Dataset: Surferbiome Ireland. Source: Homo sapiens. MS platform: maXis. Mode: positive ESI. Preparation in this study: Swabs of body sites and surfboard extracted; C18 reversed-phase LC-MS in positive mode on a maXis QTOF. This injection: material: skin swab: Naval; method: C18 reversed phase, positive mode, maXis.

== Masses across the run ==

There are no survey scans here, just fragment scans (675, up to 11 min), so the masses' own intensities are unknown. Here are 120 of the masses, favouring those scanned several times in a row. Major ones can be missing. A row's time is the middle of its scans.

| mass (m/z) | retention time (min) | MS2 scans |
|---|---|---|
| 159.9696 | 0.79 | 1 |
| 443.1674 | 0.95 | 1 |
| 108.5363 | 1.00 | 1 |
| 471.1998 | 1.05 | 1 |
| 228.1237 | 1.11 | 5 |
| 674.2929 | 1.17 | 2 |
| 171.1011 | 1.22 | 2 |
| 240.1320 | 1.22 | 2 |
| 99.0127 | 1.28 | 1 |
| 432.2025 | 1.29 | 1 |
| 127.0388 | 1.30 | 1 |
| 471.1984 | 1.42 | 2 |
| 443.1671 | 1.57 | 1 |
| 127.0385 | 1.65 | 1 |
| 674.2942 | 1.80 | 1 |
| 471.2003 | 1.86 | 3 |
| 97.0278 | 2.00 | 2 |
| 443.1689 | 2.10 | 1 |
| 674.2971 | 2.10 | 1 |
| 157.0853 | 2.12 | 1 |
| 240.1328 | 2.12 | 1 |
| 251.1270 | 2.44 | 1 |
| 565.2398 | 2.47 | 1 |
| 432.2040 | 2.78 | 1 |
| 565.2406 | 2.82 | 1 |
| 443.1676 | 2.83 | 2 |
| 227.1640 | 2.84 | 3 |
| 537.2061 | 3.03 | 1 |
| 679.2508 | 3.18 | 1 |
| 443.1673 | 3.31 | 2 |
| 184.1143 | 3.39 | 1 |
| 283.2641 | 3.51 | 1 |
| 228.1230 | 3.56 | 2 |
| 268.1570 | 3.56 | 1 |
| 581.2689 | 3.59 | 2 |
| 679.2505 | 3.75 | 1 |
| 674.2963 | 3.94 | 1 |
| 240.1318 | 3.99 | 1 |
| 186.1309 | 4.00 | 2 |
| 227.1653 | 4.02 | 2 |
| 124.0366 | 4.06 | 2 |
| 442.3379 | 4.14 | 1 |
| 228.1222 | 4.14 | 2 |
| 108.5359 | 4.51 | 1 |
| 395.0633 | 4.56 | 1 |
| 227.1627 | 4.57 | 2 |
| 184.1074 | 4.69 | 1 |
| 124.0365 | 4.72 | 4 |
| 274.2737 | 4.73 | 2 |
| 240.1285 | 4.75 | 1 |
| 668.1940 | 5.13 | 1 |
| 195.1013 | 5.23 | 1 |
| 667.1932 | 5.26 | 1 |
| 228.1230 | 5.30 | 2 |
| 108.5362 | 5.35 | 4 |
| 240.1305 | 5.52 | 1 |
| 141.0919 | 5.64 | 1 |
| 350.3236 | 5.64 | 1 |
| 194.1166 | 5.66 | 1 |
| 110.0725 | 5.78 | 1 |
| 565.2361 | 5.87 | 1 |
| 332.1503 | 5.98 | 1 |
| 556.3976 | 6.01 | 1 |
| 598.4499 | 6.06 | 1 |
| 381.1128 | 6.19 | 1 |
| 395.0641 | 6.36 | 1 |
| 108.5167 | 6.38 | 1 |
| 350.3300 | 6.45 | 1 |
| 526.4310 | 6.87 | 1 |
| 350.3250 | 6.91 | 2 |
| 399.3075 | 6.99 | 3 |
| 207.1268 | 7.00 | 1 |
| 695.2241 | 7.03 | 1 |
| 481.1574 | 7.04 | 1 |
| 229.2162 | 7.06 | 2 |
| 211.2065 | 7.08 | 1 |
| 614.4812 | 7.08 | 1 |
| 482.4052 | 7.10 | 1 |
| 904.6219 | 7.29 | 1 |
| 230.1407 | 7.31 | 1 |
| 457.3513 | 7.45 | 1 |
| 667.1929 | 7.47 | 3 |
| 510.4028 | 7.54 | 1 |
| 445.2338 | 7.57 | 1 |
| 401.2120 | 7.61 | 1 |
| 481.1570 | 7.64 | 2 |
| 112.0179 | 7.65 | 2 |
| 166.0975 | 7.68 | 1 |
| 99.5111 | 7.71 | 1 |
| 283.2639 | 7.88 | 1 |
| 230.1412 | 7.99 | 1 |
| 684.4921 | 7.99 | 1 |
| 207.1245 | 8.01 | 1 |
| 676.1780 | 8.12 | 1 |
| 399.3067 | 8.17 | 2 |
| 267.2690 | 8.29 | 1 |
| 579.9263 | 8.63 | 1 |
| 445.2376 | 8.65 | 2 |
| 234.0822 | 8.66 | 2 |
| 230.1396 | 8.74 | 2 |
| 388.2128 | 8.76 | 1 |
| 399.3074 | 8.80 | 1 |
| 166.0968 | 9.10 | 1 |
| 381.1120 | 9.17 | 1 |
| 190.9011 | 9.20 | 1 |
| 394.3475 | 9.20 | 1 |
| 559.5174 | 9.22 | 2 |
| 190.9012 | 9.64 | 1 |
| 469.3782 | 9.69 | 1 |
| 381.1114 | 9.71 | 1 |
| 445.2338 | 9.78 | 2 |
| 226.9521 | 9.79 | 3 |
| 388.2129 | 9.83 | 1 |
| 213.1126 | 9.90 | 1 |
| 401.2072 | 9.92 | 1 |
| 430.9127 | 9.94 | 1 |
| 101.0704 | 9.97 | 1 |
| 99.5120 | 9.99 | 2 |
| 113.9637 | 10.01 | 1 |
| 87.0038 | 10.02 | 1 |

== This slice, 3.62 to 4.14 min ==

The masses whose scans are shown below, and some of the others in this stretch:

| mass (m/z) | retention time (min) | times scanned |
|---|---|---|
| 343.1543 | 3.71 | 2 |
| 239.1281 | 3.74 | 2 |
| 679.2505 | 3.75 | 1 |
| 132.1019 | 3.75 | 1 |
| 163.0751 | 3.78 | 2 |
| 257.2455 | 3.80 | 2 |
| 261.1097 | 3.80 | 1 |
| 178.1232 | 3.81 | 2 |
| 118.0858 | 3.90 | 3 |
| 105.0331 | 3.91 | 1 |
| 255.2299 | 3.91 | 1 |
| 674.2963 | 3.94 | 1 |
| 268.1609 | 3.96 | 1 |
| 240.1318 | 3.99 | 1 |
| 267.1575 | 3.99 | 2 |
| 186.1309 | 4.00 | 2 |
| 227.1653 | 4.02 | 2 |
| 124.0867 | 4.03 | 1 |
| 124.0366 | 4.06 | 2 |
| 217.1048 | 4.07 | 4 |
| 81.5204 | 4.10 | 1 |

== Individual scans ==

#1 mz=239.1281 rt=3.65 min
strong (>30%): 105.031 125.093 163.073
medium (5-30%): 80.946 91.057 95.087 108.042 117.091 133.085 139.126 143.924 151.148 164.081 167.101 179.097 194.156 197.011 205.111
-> Ion formula probably C13H19O4+. This scan alone may not settle the call. Some main peaks are unassigned, so the spectrum may be mixed.

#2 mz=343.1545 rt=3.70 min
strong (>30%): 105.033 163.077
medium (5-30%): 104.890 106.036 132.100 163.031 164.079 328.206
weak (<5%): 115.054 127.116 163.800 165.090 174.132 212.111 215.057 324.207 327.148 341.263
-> Composition C20H23O5+; not identified further. This scan alone may not settle the call.

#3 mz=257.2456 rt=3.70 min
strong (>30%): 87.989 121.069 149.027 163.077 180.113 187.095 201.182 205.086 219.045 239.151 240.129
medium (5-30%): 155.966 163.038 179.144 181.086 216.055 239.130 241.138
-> Mass differences fit C4H8 to 201.182.

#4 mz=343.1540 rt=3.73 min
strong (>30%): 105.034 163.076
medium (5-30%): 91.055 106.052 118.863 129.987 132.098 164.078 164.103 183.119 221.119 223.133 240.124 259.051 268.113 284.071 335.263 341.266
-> Likely Di(propylene glycol) dibenzoate, CC(COCC(C)OC(=O)c1ccccc1)OC(=O)c1ccccc1 or a close isomer (C20H22O5, [M+H]+). Confidence 0.74.
Possible structures for C20H22O5 [M+H]+ (probability): Di(propylene glycol) dibenzoate, CC(COCC(C)OC(=O)c1ccccc1)OC(=O)c1ccccc1, p=0.43 | 2-(2-benzoyloxypropoxy)propyl benzoate, CC(COC(=O)c1ccccc1)OCC(C)OC(=O)c1ccccc1, p=0.11 | 3-(3-benzoyloxypropoxy)propyl benzoate, O=C(OCCCOCCCOC(=O)c1ccccc1)c1ccccc1, p=0.06 | other, p=0.40
Assigned peaks: 91.055 C7H7+ | 105.034 C7H5O+ | 163.076 C10H11O2+ loss of C10H12O3 | 223.133 C13H19O3+ loss of C7H4O2

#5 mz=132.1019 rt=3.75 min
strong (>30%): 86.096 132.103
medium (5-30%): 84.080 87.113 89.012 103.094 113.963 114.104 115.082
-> Ion C6H14NO2+, likely [M+H]+ of C6H13NO2; structure open. Confidence 0.97. Class: Carboxylic acids and derivatives.
Possible structures for C6H13NO2 [M+H]+ (probability): Leucine, CC(C)CC(N)C(=O)O, p=0.12 | other, p=0.88
Assigned peaks: 84.080 C5H10N+ loss of CH4O2 | 86.096 C5H12N+ loss of CH2O2 | 132.103 C6H14NO2+ (precursor)

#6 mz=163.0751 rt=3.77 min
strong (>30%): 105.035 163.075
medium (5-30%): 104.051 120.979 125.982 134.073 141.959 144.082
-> Ion formula probably C10H11O2+. This scan alone may not settle the call.

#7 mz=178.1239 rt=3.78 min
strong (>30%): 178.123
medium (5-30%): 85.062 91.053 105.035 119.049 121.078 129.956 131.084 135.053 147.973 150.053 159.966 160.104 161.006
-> Ion formula probably C11H16NO+. This scan alone may not settle the call.

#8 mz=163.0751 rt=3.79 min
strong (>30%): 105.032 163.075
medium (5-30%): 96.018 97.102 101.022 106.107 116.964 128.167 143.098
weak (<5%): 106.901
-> Ion formula probably C10H11O2+. Possibly formed in the source. Some main peaks are unassigned, so the spectrum may be mixed.

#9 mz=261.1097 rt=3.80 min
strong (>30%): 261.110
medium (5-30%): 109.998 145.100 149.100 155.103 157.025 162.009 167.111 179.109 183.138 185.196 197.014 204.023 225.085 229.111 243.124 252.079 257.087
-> Ion formula probably C13H18NaO4+. This ion alone may not settle the call.

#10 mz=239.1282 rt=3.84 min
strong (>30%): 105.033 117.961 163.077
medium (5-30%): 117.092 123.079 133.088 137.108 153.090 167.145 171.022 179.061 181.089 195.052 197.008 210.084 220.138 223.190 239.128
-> Ion formula probably C13H19O4+. Some main peaks are unassigned, so the spectrum may be mixed.

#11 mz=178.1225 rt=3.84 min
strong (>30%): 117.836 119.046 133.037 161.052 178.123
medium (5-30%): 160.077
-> Ion formula probably C11H16NO+. This scan alone may not settle the call. Some main peaks are unassigned, so the spectrum may be mixed.

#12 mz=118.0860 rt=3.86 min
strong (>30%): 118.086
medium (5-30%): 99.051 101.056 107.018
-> Ion formula probably C5H12NO2+. This scan alone may not settle the call.

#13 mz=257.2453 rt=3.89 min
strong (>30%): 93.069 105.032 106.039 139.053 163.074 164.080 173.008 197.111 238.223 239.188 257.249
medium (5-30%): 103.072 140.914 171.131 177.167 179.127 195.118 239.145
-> Unknown.

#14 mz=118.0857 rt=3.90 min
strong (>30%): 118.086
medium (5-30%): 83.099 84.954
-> Ion formula probably C5H12NO2+. This scan alone may not settle the call.

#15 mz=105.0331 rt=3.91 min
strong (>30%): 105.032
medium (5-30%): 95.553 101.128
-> Ion formula probably C7H5O+. Possibly formed in the source.

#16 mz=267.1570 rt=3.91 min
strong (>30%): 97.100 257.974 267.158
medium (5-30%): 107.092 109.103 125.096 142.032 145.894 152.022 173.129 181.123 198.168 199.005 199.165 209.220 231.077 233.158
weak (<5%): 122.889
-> Ion formula probably C13H24NaO4+. This scan alone may not settle the call.

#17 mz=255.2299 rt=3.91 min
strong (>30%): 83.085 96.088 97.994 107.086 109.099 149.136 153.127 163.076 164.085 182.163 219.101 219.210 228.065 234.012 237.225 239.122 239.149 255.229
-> Low-mass fragments fit 83.085 C6H11+.

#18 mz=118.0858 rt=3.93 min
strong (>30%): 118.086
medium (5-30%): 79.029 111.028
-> Composition C5H12NO2+; not identified further. This scan alone may not settle the call.

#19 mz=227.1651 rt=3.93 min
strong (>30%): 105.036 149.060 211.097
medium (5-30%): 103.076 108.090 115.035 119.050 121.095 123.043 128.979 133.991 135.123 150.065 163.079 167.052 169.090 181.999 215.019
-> Ion formula probably C13H23O3+. This scan alone may not settle the call. Some main peaks are unassigned, so the spectrum may be mixed.

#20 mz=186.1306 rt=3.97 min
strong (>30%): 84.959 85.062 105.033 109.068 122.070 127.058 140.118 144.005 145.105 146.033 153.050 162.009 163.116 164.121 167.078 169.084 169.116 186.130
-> Mass differences fit C3H9N to 127.058.

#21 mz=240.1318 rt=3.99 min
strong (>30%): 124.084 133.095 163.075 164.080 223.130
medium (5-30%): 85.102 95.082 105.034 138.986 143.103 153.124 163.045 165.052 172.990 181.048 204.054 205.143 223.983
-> Composition C13H19O4+; not identified further. The selected precursor is its M+1 isotope peak.

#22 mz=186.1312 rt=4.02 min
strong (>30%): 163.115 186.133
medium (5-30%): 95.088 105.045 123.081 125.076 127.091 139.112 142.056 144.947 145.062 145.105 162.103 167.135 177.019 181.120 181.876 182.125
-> Not annotated.

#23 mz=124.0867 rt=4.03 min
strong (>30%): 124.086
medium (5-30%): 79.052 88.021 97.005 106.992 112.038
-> Ion formula probably C6H10N3+. This scan alone may not settle the call.

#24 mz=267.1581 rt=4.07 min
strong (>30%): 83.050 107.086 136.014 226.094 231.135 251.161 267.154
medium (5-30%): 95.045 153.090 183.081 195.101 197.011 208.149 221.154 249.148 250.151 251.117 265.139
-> Mass differences fit H2O to 249.148, 2 H2O to 231.135. Low-mass fragments fit 107.086 C8H11+, 83.050 C5H7O+.

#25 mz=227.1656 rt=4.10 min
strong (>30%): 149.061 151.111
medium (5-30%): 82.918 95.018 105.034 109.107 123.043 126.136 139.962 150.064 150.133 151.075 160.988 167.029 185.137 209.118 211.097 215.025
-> Ion formula probably C13H23O3+. This scan alone may not settle the call. Some main peaks are unassigned, so the spectrum may be mixed.

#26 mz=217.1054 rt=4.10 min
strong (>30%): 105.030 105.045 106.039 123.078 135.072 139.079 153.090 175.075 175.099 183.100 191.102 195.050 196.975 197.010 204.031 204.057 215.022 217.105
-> Mass differences fit CH2O2 + H2O to 153.090. Low-mass fragments fit 106.039 C5H4N3+, 105.045 C6H5N2+.

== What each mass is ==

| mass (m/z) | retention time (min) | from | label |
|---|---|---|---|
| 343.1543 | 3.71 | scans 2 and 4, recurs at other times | likely Di(propylene glycol) dibenzoate or an isomer, C20H22O5 [M+H]+, usually a lab contaminant (perhaps background, or a peak's tail) |
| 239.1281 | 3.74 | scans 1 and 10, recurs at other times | tentatively C13H19O4+ (the spectrum may be mixed) (perhaps background, or a peak's tail) |
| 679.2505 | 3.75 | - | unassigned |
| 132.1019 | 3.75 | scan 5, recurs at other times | probably C6H13NO2 [M+H]+ (perhaps background, or a peak's tail) |
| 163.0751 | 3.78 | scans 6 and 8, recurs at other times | tentatively C10H11O2+ (perhaps background, or a peak's tail) |
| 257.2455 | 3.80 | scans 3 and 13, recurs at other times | unassigned (perhaps background, or a peak's tail) |
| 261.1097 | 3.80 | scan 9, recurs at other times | tentatively C13H18NaO4+ (perhaps background, or a peak's tail) |
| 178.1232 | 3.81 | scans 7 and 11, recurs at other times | tentatively C11H16NO+ (perhaps background, or a peak's tail) |
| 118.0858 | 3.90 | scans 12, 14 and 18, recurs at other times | tentatively C5H12NO2+ (perhaps background, or a peak's tail) |
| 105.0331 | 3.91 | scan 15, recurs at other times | tentatively C7H5O+ (perhaps background, or a peak's tail) |
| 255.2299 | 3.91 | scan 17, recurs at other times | unassigned (perhaps background, or a peak's tail) |
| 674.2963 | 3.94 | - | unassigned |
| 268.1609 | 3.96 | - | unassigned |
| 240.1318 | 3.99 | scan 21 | perhaps an isotope peak of C13H19O4+ |
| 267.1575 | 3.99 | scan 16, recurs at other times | tentatively C13H24NaO4+ (perhaps background, or a peak's tail) |
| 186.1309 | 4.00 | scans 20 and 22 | unassigned |
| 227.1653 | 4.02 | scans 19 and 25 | tentatively C13H23O3+ (the spectrum may be mixed) |
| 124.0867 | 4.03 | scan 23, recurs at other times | tentatively C6H10N3+ (perhaps background, or a peak's tail) |
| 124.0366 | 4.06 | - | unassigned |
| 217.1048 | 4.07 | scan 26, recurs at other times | unassigned (perhaps background, or a peak's tail) |
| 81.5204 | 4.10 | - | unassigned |